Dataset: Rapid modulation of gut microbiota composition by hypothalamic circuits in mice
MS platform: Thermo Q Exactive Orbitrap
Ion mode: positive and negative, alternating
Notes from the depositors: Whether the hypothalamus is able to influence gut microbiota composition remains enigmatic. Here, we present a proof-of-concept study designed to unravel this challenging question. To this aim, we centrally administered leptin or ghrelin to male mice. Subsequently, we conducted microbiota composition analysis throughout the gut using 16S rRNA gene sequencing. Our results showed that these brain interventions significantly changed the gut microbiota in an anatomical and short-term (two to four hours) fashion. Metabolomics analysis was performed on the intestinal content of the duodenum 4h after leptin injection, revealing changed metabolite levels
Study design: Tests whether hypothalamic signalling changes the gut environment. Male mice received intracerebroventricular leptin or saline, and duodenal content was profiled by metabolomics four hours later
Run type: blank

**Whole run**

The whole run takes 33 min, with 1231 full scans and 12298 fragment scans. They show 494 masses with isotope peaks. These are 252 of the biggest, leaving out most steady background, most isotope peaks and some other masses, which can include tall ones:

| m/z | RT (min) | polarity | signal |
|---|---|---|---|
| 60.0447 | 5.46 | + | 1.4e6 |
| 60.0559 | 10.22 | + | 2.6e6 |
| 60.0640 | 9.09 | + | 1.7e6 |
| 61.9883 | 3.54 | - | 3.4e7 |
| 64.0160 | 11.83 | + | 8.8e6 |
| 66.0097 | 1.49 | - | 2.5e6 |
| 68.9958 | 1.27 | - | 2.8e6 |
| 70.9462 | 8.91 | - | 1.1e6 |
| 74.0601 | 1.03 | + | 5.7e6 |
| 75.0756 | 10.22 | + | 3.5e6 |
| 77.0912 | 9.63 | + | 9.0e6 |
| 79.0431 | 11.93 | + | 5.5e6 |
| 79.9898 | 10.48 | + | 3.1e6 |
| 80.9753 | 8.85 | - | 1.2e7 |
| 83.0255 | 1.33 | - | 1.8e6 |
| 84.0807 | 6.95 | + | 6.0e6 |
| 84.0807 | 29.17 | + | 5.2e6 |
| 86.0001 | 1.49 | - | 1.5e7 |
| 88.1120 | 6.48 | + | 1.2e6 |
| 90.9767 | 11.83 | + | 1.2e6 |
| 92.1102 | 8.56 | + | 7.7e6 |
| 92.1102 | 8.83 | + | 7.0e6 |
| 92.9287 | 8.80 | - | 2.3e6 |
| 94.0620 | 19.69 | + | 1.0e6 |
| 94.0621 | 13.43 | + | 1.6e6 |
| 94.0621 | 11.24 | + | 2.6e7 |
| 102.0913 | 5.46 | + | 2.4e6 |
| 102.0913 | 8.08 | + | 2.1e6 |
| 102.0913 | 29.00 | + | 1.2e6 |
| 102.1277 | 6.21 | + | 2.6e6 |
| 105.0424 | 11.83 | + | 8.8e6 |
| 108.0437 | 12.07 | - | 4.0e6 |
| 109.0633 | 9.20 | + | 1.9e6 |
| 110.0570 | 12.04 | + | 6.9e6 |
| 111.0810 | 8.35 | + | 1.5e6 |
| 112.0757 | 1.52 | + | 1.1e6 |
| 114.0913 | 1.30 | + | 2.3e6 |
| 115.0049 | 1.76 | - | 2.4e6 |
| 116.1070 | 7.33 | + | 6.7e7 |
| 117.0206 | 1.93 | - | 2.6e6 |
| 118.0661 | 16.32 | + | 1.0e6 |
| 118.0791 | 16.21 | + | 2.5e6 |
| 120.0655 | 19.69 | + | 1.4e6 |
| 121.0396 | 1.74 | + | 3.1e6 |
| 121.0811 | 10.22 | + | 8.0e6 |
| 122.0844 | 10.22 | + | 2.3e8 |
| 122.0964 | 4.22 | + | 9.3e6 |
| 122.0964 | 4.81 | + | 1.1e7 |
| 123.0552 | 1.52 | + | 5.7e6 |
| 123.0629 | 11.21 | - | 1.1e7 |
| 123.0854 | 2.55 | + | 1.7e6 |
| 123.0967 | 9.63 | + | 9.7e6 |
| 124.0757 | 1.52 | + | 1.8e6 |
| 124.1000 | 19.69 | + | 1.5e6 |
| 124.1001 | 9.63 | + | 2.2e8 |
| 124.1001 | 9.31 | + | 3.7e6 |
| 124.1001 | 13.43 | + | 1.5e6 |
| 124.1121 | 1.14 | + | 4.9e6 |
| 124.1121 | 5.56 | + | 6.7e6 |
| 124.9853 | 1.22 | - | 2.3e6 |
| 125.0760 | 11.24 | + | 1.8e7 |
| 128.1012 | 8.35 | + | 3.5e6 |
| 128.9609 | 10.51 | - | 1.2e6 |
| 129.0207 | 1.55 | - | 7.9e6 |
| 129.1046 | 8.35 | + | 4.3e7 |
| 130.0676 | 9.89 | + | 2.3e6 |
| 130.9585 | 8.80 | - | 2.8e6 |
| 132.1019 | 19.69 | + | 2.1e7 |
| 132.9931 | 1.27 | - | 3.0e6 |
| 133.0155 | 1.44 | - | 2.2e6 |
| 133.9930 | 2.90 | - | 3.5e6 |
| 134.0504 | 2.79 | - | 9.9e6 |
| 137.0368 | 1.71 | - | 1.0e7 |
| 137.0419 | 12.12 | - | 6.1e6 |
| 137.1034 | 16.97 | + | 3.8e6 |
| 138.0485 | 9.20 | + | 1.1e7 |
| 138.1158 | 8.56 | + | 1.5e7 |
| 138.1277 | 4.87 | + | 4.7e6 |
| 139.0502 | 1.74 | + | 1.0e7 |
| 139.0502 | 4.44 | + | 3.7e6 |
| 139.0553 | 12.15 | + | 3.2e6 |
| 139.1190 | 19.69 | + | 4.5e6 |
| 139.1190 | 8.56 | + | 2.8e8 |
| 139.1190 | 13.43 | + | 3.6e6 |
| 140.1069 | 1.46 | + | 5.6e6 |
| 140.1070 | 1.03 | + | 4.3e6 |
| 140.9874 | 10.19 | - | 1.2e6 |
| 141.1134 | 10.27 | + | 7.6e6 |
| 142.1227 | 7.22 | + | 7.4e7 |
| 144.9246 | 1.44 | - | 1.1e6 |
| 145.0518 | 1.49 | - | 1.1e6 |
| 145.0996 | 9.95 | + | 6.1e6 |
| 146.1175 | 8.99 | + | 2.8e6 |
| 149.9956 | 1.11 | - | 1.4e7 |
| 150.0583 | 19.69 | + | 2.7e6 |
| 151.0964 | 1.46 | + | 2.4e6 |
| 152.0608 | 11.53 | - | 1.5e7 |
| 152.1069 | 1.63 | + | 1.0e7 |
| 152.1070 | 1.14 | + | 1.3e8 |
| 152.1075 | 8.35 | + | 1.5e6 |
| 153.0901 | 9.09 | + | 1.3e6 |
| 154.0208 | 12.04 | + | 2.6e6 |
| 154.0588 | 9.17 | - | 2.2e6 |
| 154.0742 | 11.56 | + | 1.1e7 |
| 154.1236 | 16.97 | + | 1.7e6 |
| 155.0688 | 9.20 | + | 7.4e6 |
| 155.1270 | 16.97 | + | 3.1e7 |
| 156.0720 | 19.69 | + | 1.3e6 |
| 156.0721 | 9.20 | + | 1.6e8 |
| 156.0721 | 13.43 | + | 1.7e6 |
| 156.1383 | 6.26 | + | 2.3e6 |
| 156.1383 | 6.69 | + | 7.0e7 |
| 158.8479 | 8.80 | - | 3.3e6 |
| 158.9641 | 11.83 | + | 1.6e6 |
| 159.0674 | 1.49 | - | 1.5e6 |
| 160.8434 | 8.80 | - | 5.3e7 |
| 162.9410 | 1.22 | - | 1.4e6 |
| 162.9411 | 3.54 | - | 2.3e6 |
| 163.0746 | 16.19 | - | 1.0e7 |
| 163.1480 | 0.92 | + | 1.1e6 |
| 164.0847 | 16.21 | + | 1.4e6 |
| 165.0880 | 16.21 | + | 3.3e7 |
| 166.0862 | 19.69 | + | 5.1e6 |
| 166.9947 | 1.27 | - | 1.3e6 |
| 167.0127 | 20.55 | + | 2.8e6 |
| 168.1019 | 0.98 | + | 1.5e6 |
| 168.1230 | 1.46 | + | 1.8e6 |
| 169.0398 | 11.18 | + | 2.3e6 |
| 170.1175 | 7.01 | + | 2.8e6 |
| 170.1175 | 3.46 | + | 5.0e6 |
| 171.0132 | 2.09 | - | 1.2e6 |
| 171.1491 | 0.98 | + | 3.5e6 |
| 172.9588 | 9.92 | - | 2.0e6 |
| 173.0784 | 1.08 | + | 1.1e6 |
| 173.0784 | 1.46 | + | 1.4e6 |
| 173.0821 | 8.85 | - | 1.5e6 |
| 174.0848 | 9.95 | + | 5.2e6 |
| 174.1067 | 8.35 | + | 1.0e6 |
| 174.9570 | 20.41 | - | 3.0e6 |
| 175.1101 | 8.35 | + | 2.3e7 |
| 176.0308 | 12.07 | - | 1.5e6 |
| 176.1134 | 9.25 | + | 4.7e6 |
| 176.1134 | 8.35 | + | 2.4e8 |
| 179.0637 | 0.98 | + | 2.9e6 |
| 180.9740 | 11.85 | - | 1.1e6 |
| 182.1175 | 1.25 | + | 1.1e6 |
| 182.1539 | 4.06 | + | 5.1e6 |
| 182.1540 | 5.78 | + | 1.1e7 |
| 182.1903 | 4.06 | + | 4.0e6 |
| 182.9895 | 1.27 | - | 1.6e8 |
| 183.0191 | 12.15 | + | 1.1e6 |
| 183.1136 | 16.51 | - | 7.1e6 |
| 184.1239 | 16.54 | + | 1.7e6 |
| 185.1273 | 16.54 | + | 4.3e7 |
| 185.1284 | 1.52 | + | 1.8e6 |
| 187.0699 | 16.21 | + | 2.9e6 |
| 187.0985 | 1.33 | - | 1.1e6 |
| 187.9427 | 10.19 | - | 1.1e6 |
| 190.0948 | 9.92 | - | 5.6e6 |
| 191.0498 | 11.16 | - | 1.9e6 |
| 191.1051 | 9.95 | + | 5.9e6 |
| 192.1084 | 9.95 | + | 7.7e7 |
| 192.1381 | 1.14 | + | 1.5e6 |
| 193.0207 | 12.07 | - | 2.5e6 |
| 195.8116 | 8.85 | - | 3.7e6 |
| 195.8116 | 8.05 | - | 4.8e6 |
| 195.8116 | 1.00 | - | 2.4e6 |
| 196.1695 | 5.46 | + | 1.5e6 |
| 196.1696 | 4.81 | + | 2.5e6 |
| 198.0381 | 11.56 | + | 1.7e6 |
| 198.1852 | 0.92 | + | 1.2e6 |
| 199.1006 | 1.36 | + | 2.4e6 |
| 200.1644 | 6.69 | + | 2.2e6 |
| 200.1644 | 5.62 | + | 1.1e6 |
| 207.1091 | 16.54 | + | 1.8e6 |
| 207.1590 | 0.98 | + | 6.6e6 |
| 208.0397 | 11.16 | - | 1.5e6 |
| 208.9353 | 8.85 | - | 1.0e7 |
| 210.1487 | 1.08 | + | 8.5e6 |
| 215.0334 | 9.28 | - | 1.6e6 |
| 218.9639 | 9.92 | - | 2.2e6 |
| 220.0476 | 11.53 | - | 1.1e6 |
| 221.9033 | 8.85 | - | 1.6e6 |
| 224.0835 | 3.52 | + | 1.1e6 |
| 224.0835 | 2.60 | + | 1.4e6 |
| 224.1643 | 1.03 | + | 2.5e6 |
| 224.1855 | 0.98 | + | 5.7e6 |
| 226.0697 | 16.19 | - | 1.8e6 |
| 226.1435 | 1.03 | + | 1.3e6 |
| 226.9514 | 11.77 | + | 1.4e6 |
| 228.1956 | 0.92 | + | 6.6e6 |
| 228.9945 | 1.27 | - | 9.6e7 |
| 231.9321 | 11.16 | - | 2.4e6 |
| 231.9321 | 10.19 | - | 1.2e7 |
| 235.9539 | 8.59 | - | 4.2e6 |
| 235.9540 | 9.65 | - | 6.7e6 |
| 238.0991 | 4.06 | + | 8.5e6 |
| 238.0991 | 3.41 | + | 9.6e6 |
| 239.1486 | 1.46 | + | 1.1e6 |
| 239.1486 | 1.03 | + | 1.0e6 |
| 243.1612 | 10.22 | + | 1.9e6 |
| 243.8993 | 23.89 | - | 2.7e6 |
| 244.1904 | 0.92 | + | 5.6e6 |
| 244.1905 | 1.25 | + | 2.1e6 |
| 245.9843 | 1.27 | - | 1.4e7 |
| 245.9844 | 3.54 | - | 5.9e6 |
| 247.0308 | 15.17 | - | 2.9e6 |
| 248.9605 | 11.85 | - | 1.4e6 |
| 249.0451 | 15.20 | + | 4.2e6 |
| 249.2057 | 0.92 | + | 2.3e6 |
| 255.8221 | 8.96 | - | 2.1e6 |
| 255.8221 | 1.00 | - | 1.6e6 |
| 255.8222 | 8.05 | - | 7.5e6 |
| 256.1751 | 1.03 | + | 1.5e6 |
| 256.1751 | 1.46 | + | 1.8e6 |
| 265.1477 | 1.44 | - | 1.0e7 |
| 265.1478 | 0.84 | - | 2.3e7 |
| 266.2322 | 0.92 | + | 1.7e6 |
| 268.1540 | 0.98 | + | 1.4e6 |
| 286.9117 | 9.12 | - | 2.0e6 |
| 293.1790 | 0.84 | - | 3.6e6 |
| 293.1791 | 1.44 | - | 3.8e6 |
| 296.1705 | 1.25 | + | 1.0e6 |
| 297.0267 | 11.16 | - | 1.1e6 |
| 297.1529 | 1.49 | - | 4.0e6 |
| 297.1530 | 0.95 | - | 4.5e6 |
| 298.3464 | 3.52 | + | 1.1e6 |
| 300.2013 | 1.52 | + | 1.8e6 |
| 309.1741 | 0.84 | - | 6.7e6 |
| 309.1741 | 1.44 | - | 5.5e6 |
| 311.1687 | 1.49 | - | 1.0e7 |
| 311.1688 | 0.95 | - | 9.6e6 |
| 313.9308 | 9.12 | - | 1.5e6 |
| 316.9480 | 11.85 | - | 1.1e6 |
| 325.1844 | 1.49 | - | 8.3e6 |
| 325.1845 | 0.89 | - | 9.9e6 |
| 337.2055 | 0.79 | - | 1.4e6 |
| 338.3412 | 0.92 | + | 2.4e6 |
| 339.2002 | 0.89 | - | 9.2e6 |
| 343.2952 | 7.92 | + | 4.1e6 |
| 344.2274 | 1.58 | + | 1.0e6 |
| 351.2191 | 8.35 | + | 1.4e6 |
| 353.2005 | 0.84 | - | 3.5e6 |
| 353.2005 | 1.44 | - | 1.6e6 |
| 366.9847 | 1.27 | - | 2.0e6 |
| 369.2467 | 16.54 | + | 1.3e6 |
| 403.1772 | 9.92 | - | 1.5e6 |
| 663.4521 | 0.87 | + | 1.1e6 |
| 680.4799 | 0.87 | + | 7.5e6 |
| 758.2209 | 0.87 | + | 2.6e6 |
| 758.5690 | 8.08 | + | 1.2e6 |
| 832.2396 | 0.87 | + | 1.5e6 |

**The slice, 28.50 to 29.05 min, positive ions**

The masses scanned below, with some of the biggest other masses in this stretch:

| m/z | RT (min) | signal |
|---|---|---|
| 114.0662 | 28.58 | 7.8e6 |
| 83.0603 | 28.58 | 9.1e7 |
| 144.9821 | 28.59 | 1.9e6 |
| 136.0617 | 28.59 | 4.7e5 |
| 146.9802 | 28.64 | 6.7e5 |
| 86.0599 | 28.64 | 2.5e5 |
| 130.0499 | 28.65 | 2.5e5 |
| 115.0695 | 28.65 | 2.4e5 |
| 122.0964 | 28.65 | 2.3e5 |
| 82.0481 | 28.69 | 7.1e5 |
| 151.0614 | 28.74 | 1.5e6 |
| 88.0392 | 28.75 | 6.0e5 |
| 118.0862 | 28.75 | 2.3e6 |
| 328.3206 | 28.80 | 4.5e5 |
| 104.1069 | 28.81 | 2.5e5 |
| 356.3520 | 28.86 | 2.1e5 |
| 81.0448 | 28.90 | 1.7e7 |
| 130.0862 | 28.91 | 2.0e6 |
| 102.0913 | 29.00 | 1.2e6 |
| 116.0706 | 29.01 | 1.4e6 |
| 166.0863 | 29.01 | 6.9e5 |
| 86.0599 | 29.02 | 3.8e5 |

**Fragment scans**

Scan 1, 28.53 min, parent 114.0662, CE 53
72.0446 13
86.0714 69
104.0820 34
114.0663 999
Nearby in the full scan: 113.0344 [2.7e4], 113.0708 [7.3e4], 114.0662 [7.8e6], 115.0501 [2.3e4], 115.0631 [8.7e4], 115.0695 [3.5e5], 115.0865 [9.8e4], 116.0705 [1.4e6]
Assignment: Likely Creatinine, CN1CC(=O)NC1=N (C4H7N3O, [M+H]+).
Fragment ions:
72.0446 = C3H6NO+ (loss of CH2N2)
86.0714 = C3H8N3+ (loss of CO)
114.0663 = C4H8N3O+ precursor
Possible structures (probability):
Creatinine, CN1CC(=O)NC1=N as [M+H]+, p=0.71
Creatine, CN(CC(=O)O)C(=N)N as [M+H-H2O]+, p=0.05
other, p=0.24

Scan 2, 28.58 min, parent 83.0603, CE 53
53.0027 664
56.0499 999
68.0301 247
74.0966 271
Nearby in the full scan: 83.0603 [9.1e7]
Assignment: C4H7N2+; most likely C4H6N2 as [M+H]+. No structure assigned. Some main peaks are unassigned, so the spectrum may be mixed.

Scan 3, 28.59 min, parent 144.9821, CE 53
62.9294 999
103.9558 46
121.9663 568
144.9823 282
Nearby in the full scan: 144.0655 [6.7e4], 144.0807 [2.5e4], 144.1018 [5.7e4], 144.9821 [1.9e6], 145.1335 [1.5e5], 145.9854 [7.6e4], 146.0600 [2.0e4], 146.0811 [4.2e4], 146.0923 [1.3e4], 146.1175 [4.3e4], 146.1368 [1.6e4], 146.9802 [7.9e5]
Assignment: Reads as inorganic or metal-containing ion.

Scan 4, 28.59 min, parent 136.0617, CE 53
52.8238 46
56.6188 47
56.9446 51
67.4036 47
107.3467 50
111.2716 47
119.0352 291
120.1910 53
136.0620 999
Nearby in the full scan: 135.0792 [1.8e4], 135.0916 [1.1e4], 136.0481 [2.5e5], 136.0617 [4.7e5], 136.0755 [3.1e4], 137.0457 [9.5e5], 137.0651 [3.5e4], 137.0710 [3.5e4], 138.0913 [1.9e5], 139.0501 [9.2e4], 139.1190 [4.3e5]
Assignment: Composition C5H6N5+; not identified further. A better scan would help confirm this.

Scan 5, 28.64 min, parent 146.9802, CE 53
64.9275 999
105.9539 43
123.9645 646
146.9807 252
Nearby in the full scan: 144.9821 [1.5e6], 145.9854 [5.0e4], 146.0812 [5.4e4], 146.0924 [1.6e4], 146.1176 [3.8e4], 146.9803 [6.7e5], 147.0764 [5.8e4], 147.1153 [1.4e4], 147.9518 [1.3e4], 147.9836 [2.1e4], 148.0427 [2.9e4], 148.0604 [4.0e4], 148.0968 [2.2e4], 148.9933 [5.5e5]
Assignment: Reads as inorganic or metal-containing ion.

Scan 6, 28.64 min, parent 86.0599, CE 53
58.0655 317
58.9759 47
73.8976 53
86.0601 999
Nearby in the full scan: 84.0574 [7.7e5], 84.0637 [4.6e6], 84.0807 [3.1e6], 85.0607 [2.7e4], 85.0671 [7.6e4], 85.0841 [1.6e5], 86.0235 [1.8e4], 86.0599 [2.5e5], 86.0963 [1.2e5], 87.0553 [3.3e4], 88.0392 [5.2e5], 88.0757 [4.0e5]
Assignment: Composition C4H8NO+; not identified further.
Fragment ions:
58.0655 = C3H8N+ (loss of CO)
86.0601 = C4H8NO+ precursor
Possible structures for C4H7NO [M+H]+ (probability):
1,3-dimethylaziridin-2-one, CC1C(=O)N1C, p=0.15
3-ethylaziridin-2-one, CCC1NC1=O, p=0.03
other, p=0.82

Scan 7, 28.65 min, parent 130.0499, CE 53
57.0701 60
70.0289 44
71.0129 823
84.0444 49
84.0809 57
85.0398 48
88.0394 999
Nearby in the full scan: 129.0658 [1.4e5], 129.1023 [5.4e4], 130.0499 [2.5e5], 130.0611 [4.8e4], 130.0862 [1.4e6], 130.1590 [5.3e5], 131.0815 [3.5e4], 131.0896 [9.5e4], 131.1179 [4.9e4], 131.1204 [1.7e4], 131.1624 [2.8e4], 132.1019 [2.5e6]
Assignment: C5H8NO3+; most likely C5H7NO3 as [M+H]+. No structure assigned. The spectrum may be mixed.
Fragment ions:
70.0289 = C3H4NO+ (loss of C2H4O2)
71.0129 = C3H3O2+ (loss of C2H5NO)
84.0444 = C4H6NO+ (loss of CH2O2)
88.0394 = C3H6NO2+ (loss of C2H2O)

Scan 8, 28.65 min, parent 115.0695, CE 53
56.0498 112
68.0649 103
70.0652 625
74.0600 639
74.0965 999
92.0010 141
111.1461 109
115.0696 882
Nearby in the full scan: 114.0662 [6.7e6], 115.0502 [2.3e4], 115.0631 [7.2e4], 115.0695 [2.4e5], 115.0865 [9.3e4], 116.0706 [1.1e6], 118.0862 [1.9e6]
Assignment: Composition C4H8N3O+; not identified further. What was isolated is the M+1 isotope of that ion.

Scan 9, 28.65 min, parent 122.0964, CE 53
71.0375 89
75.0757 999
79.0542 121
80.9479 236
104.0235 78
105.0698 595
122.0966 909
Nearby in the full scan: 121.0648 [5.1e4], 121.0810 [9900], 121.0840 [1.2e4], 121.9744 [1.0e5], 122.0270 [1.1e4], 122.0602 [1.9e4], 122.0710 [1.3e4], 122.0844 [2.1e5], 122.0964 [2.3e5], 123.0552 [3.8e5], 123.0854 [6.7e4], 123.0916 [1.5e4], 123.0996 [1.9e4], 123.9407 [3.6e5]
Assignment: Composition C8H12N+; not identified further. The spectrum may be mixed.

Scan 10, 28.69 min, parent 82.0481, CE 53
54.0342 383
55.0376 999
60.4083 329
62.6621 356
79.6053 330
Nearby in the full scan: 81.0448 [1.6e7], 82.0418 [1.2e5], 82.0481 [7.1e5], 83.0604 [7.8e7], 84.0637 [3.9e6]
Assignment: Composition C4H5N2+; not identified further. What was isolated is the M+1 isotope of that ion.

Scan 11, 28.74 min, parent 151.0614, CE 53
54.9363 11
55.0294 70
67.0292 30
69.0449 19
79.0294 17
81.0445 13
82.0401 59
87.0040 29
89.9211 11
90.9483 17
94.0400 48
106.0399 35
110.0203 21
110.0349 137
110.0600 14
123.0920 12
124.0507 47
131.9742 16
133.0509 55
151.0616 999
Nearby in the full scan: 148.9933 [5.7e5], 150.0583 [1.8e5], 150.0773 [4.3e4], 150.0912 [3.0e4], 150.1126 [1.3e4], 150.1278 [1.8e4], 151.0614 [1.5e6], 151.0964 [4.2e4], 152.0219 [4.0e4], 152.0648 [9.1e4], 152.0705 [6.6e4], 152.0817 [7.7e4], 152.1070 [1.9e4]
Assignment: Composition C6H7N4O+; not identified further. Likely class: Imidazopyrimidines.
Fragment ions:
55.0294 = C2H3N2+ (loss of C4H4N2O)
67.0292 = C3H3N2+ (loss of C3H4N2O)
69.0449 = C3H5N2+ (loss of C3H2N2O)
79.0294 = C4H3N2+ (loss of C2H4N2O)
81.0445 = C4H5N2+ (loss of C2H2N2O)
82.0401 = C3H4N3+ (loss of C3H3NO)
94.0400 = C4H4N3+ (loss of C2H3NO)
106.0399 = C5H4N3+ (loss of CH3NO)
110.0349 = C4H4N3O+ (loss of C2H3N)
124.0507 = C5H6N3O+ (loss of HCN)
133.0509 = C6H5N4+ (loss of H2O)
151.0616 = C6H7N4O+ precursor

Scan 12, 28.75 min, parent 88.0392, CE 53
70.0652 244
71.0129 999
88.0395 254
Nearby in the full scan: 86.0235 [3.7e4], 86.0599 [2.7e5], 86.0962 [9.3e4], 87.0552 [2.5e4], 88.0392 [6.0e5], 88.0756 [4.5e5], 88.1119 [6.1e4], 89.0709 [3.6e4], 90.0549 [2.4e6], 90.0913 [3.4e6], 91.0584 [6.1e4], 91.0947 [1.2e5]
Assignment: Composition C3H6NO2+; not identified further.
Fragment ions:
71.0129 = C3H3O2+ (loss of NH3)
88.0395 = C3H6NO2+ precursor

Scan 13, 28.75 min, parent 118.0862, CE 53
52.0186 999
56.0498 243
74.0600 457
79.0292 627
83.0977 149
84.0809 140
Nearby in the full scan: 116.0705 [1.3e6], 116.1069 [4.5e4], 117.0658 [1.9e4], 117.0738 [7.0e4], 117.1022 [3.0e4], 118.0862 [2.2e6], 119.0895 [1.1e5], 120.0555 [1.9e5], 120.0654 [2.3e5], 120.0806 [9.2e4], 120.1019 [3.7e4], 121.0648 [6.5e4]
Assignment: Composition C5H12NO2+; not identified further.
Fragment ions:
52.0186 = C3H2N+
56.0498 = C3H6N+ (loss of C2H6O2)
74.0600 = C3H8NO+ (loss of C2H4O)

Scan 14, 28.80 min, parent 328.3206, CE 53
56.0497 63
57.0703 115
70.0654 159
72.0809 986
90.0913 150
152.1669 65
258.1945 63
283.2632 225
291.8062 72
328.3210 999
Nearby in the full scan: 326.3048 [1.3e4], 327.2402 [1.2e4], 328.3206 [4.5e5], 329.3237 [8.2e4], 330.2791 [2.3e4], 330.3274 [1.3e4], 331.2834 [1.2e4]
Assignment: C20H42NO2+; most likely C20H41NO2 as [M+H]+. No structure assigned. Likely class: Fatty Acyls.
Fragment ions:
56.0497 = C3H6N+
57.0703 = C4H9+
70.0654 = C4H8N+
72.0809 = C4H10N+
90.0913 = C4H12NO+
283.2632 = C18H35O2+ (loss of C2H7N)
328.3210 = C20H42NO2+ precursor
Possible structures for C20H41NO2 [M+H]+ (probability):
2-(dimethylamino)ethyl hexadecanoate, CCCCCCCCCCCCCCCC(=O)OCCN(C)C, p=0.16
1-(dimethylamino)ethyl hexadecanoate, CCCCCCCCCCCCCCCC(=O)OC(C)N(C)C, p=0.09
other, p=0.75

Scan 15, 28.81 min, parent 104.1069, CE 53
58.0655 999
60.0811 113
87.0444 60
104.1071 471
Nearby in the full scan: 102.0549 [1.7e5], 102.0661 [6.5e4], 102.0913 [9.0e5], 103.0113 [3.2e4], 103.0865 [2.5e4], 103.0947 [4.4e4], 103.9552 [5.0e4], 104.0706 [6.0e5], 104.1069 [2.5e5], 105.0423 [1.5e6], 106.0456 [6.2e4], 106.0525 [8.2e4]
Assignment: Composition C5H14NO+; not identified further. Likely class: Organonitrogen compounds.
Fragment ions:
58.0655 = C3H8N+ (loss of C2H6O)
60.0811 = C3H10N+ (loss of C2H4O)
104.1071 = C5H14NO+ precursor

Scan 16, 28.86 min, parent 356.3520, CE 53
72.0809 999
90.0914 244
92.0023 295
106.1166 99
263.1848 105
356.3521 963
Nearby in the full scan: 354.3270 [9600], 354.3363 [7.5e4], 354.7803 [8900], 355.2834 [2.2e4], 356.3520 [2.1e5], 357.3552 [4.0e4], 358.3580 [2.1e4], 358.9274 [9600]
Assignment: Composition C22H46NO2+; not identified further.
Fragment ions:
72.0809 = C4H10N+
90.0914 = C4H12NO+
356.3521 = C22H46NO2+ precursor

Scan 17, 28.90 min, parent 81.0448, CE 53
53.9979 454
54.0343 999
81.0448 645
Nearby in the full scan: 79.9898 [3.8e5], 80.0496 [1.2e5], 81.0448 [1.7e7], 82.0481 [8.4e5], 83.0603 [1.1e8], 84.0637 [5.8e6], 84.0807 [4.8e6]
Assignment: C4H5N2+; most likely C4H4N2 as [M+H]+. No structure assigned.
Fragment ions:
54.0343 = C3H4N+ (loss of HCN)
81.0448 = C4H5N2+ precursor

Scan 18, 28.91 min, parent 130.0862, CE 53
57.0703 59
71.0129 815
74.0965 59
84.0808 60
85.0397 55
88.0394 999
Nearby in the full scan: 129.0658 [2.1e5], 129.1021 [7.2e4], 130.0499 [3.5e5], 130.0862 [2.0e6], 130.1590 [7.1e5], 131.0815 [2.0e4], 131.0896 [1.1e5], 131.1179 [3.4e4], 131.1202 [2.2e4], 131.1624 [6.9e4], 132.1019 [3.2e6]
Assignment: C6H12NO2+; most likely C6H11NO2 as [M+H]+. No structure assigned.
Fragment ions:
57.0703 = C4H9+ (loss of C2H3NO2)
71.0129 = C3H3O2+ (loss of C3H9N)
74.0965 = C4H12N+ (loss of C2O2)
84.0808 = C5H10N+ (loss of CH2O2)
88.0394 = C3H6NO2+ (loss of C3H6)
Possible structures for C6H11NO2 [M+H]+ (probability):
CC(C)NC(=O)C=CO (in silico), p=0.09
3-propoxyprop-2-enamide, CCCOC=CC(N)=O, p=0.03
3-hydroxy-N-propylprop-2-enamide, CCCNC(=O)C=CO, p=0.03
other, p=0.85

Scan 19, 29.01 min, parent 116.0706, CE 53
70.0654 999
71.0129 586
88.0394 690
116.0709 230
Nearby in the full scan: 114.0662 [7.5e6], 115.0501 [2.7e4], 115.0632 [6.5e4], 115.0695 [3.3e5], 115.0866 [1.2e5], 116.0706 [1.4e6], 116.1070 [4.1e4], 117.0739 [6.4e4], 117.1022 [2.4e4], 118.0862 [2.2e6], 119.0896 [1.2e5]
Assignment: C5H10NO2+; most likely C5H9NO2 as [M+H]+. No structure assigned.
Fragment ions:
70.0654 = C4H8N+ (loss of CH2O2)
71.0129 = C3H3O2+ (loss of C2H7N)
88.0394 = C3H6NO2+ (loss of C2H4)
116.0709 = C5H10NO2+ precursor

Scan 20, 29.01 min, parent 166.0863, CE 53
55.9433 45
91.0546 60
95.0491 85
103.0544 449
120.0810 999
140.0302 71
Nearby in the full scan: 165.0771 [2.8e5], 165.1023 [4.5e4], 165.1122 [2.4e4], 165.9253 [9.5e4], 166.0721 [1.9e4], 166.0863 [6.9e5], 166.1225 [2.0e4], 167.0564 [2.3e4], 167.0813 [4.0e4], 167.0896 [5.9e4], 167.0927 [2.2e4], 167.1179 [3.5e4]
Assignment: [M+H]+ of C9H11NO2: Phenylalanine, NC(Cc1ccccc1)C(=O)O. Likely class: Carboxylic acids and derivatives.
Fragment ions:
91.0546 = C7H7+ benzyl/tropylium
95.0491 = C6H7O+ (loss of C3H5NO)
103.0544 = C8H7+ (loss of CH5NO2)
120.0810 = C8H10N+ phenylalanine immonium
Possible structures for C9H11NO2 [M+H]+ (probability):
Phenylalanine, NC(Cc1ccccc1)C(=O)O, p=0.94
other, p=0.06

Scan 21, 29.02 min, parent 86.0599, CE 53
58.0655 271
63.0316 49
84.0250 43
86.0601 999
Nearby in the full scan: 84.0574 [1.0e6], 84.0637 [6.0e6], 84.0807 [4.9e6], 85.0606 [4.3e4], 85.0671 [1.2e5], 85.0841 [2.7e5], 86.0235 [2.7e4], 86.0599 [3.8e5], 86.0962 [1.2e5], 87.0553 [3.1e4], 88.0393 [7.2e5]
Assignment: Composition C4H8NO+; not identified further.
Fragment ions:
58.0655 = C3H8N+ (loss of CO)
86.0601 = C4H8NO+ precursor
Possible structures for C4H7NO [M+H]+ (probability):
1,3-dimethylaziridin-2-one, CC1C(=O)N1C, p=0.16
3-ethylaziridin-2-one, CCC1NC1=O, p=0.04
other, p=0.80

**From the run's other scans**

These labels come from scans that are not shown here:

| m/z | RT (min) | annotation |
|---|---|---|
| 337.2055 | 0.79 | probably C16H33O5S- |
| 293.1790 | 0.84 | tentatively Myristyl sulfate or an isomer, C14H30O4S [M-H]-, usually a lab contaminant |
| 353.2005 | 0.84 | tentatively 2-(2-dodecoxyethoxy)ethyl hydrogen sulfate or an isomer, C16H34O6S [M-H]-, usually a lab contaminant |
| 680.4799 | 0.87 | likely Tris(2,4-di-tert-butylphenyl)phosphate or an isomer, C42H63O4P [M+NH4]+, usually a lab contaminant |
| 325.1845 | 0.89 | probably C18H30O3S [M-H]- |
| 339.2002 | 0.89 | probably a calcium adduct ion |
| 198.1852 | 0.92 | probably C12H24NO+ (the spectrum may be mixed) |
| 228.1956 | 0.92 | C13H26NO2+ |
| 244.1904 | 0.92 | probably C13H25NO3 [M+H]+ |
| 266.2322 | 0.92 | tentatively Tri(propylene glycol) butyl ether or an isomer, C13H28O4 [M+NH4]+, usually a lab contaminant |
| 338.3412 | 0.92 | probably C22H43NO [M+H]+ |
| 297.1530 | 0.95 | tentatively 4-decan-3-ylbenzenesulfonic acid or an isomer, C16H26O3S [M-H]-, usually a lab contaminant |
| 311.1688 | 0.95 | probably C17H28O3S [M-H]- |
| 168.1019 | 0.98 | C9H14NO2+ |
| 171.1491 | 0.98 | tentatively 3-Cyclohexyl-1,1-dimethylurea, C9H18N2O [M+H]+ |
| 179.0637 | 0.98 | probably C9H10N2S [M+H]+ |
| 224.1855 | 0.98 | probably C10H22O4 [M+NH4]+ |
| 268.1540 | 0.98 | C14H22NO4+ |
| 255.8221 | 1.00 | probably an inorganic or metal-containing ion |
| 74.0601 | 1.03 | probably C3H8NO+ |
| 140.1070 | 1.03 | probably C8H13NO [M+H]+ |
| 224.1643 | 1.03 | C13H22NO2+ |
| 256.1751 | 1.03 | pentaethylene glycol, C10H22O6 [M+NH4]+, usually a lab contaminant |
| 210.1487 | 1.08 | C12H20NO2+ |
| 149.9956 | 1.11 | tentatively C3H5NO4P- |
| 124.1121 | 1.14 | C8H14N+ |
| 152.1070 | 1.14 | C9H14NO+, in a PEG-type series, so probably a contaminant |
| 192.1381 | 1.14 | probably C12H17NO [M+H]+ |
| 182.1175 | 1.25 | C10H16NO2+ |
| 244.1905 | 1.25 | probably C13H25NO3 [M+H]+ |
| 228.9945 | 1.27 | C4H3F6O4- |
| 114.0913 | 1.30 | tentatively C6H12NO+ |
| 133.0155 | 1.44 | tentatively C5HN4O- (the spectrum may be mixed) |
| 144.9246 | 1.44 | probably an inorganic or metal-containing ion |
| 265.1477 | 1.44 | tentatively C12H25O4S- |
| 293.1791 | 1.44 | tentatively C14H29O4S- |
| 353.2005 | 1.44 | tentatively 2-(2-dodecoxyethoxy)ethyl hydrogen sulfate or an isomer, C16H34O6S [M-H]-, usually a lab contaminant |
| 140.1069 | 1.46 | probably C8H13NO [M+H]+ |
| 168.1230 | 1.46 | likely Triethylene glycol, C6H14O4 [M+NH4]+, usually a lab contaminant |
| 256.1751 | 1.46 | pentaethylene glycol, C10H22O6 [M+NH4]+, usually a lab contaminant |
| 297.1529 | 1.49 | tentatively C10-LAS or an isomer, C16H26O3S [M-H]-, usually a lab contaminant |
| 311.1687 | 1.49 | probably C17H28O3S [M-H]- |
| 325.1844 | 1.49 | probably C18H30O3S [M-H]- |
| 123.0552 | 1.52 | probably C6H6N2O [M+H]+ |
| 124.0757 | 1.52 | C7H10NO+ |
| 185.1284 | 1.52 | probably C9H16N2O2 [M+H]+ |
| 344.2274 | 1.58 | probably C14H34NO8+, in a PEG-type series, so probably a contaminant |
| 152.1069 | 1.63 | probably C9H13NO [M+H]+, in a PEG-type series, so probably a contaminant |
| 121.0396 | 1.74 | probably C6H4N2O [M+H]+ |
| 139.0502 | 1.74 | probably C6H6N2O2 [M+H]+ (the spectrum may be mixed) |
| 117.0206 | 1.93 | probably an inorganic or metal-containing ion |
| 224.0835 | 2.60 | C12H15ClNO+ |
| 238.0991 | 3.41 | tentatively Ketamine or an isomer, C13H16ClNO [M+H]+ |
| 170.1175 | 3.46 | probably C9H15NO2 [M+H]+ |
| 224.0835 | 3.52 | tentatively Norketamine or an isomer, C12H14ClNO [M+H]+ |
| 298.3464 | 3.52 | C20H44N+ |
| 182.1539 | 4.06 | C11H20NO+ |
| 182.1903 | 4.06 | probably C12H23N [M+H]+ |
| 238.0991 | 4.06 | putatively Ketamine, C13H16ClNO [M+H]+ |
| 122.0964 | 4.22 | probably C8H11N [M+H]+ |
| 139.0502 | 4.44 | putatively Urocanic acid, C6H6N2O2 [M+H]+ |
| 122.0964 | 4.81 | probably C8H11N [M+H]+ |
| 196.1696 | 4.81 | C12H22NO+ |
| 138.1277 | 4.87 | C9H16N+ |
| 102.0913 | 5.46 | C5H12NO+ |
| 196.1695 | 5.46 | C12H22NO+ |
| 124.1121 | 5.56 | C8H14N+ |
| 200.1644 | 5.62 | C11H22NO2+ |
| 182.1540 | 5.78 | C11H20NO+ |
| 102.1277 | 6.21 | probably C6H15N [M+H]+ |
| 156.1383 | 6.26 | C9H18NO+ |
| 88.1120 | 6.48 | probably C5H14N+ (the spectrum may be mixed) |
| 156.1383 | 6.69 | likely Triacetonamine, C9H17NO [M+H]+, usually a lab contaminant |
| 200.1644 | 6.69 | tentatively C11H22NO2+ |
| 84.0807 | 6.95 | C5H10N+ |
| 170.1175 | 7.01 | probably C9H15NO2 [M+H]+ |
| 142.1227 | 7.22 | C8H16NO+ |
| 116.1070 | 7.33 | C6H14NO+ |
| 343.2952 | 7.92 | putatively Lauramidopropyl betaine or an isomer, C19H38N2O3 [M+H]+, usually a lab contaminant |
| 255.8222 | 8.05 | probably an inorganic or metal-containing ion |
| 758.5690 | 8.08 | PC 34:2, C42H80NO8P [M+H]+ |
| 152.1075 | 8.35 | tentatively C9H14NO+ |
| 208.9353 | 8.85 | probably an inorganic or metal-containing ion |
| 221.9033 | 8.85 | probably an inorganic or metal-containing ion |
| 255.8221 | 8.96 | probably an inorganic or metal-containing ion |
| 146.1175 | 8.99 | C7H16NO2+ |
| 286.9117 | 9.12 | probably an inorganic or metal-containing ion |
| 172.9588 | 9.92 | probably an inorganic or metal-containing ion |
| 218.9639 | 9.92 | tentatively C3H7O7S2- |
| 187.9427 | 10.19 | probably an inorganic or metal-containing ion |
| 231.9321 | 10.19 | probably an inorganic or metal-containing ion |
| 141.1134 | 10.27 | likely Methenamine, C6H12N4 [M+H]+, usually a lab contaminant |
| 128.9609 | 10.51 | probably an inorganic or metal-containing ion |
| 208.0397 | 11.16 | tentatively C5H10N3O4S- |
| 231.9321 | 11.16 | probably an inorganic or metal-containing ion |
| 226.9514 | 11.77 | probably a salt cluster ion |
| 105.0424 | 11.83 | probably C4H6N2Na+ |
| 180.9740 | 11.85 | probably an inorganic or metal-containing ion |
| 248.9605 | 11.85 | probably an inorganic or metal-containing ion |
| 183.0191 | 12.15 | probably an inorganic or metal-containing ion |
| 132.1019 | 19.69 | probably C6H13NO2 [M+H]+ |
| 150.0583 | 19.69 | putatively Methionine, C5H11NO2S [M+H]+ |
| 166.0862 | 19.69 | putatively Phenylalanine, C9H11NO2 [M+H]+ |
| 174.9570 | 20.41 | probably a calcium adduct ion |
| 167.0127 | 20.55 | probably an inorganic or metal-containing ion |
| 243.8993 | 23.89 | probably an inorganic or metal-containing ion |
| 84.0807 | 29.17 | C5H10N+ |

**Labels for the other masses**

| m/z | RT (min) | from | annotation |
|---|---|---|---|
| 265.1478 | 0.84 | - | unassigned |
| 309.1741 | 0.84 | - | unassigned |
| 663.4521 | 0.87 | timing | probably [M+H]+ of the molecule that gives 680.4799 (likely Tris(2,4-di-tert-butylphenyl)phosphate or an isomer), usually a lab contaminant |
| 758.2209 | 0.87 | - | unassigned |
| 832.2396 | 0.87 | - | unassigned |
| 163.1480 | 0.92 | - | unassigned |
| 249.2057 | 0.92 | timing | probably [M+H]+ of the molecule that gives 266.2322 (tentatively Tri(propylene glycol) butyl ether or an isomer), usually a lab contaminant |
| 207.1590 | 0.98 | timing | probably [M+H]+ of the molecule that gives 224.1855 (C10H22O4) |
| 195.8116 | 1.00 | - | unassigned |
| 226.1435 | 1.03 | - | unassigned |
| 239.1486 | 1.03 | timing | probably [M+H]+ of the molecule that gives 256.1751 (pentaethylene glycol), usually a lab contaminant |
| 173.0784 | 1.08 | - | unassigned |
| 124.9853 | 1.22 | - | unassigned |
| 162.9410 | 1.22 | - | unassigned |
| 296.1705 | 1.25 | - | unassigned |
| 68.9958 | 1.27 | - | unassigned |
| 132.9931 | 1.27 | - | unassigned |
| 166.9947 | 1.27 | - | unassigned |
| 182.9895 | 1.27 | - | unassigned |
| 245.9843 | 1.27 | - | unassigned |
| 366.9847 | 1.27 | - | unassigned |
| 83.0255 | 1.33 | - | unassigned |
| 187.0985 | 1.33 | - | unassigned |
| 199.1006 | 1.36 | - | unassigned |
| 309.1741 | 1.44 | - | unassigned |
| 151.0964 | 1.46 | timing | probably [M+H]+ of the molecule that gives 168.1230 (likely Triethylene glycol), usually a lab contaminant |
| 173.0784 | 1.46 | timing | probably [M+Na]+ of the molecule that gives 168.1230 (likely Triethylene glycol), usually a lab contaminant |
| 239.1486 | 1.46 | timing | probably [M+H]+ of the molecule that gives 256.1751 (pentaethylene glycol), usually a lab contaminant |
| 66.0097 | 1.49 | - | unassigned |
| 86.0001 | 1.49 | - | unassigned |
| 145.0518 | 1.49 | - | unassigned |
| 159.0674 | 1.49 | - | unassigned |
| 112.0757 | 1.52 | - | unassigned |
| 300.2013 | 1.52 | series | probably an ethoxylated polymer, in a series with steps of C2H4O |
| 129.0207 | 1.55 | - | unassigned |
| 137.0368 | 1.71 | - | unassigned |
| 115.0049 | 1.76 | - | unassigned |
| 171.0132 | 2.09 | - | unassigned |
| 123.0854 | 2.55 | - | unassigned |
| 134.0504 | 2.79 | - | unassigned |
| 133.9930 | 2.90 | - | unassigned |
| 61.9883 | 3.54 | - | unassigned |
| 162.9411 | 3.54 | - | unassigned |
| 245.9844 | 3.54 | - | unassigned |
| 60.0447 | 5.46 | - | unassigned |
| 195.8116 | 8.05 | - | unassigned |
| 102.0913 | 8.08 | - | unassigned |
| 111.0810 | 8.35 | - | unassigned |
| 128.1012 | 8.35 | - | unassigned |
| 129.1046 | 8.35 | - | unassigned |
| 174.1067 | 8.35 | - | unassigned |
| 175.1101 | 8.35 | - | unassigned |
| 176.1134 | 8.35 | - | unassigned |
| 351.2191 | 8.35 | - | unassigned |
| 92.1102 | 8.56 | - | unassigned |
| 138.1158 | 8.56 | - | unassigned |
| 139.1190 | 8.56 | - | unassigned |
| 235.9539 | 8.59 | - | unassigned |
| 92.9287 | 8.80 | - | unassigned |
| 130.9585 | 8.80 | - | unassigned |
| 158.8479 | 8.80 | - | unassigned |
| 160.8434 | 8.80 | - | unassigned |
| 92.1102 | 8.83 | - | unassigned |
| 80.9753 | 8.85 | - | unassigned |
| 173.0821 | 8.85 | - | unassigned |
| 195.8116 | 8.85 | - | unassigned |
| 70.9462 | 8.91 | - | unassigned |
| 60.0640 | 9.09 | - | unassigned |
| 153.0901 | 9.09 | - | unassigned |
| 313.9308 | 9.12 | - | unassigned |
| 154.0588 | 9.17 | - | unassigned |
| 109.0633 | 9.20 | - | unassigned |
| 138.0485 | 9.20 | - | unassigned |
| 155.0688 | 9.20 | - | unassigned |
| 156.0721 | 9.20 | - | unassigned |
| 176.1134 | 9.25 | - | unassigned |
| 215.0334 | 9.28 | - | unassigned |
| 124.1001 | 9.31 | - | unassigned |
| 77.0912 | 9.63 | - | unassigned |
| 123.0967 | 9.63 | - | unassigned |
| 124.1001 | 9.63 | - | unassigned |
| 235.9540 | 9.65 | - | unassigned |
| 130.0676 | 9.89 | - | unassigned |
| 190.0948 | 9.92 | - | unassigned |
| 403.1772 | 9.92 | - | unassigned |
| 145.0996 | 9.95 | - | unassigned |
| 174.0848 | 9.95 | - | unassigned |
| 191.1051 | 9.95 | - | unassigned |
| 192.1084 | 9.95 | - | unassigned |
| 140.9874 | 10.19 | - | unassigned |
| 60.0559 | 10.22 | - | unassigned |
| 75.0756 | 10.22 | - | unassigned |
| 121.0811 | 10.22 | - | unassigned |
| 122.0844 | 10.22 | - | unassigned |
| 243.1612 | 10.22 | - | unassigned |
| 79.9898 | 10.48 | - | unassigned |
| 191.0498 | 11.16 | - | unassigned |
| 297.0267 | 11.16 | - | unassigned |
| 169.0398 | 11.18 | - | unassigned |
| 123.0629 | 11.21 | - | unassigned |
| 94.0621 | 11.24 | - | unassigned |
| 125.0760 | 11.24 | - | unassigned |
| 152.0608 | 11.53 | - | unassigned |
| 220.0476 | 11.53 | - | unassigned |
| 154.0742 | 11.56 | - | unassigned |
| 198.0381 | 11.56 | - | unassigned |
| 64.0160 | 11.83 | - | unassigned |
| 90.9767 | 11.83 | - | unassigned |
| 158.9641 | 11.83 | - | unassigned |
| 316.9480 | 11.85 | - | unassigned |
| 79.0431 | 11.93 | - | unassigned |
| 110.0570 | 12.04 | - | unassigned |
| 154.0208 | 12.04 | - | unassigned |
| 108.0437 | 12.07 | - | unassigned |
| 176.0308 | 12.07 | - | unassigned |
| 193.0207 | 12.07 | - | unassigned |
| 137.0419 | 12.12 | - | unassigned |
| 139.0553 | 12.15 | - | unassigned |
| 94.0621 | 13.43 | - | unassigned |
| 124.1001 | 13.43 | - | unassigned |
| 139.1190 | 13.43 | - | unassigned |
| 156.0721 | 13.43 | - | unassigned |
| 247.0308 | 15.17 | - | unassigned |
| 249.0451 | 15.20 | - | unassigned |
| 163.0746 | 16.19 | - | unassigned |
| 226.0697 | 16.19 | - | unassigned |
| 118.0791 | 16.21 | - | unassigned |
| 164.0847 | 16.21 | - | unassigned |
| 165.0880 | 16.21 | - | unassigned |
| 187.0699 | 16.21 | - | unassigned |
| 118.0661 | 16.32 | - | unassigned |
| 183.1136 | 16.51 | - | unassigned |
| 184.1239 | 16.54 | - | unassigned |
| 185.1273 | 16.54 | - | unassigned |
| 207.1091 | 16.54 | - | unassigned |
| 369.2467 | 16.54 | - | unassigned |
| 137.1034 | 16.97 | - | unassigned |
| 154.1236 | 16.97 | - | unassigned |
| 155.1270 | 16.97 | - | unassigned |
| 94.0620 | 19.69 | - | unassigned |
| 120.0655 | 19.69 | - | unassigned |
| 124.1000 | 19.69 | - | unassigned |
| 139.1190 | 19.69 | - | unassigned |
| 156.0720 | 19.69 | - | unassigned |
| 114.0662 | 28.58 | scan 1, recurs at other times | likely Creatinine, C4H7N3O [M+H]+ (perhaps background, or a peak's tail) |
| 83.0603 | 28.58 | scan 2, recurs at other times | probably C4H6N2 [M+H]+ (the spectrum may be mixed) (perhaps background, or a peak's tail) |
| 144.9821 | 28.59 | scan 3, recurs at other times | probably an inorganic or metal-containing ion (perhaps background, or a peak's tail) |
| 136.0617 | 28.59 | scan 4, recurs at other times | probably C5H6N5+ (perhaps background, or a peak's tail) |
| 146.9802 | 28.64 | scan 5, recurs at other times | probably an inorganic or metal-containing ion (perhaps background, or a peak's tail) |
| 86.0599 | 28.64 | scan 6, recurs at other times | C4H8NO+ (perhaps background, or a peak's tail) |
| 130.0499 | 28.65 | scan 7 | probably C5H7NO3 [M+H]+ (the spectrum may be mixed) |
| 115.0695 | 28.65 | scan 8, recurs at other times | perhaps an isotope peak of C4H8N3O+ (perhaps background, or a peak's tail) |
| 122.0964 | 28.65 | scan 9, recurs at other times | probably C8H12N+ (the spectrum may be mixed) (perhaps background, or a peak's tail) |
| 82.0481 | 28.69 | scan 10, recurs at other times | perhaps an isotope peak of C4H5N2+ (perhaps background, or a peak's tail) |
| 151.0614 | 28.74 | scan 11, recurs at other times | C6H7N4O+ (perhaps background, or a peak's tail) |
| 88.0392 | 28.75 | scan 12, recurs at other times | C3H6NO2+ (perhaps background, or a peak's tail) |
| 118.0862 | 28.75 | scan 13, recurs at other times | C5H12NO2+ (perhaps background, or a peak's tail) |
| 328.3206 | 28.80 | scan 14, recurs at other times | probably C20H41NO2 [M+H]+ (perhaps background, or a peak's tail) |
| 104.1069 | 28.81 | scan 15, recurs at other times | C5H14NO+ (perhaps background, or a peak's tail) |
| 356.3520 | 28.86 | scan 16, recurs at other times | C22H46NO2+ (perhaps background, or a peak's tail) |
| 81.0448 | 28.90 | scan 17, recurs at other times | probably C4H4N2 [M+H]+ (perhaps background, or a peak's tail) |
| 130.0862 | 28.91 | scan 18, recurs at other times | probably C6H11NO2 [M+H]+ (perhaps background, or a peak's tail) |
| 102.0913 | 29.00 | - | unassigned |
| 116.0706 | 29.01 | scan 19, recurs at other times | probably C5H9NO2 [M+H]+ (perhaps background, or a peak's tail) |
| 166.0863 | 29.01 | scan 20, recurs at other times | Phenylalanine, C9H11NO2 [M+H]+ (perhaps background, or a peak's tail) |
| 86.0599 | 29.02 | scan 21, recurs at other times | C4H8NO+ (perhaps background, or a peak's tail) |

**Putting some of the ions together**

- At 0.87 min, 2 masses probably come from one molecule, likely Tris(2,4-di-tert-butylphenyl)phosphate or an isomer (C42H63O4P), usually a lab contaminant: 680.4799 [M+NH4]+ and 663.4521 [M+H]+.
- At 0.92 min, 2 masses probably come from one molecule, tentatively Tri(propylene glycol) butyl ether or an isomer (C13H28O4), usually a lab contaminant: 266.2322 [M+NH4]+ and 249.2057 [M+H]+.
- At 0.98 min, 2 masses probably come from one molecule, C10H22O4: 224.1855 [M+NH4]+ and 207.1590 [M+H]+.
- At 1.03 min, 2 masses probably come from one molecule, pentaethylene glycol (C10H22O6), usually a lab contaminant: 256.1751 [M+NH4]+ and 239.1486 [M+H]+.
- At 1.46 min, 3 masses probably come from one molecule, likely Triethylene glycol (C6H14O4), usually a lab contaminant: 168.1230 [M+NH4]+, 151.0964 [M+H]+ and 173.0784 [M+Na]+.
- At 1.46 min, 2 masses probably come from one molecule, pentaethylene glycol (C10H22O6), usually a lab contaminant: 256.1751 [M+NH4]+ and 239.1486 [M+H]+.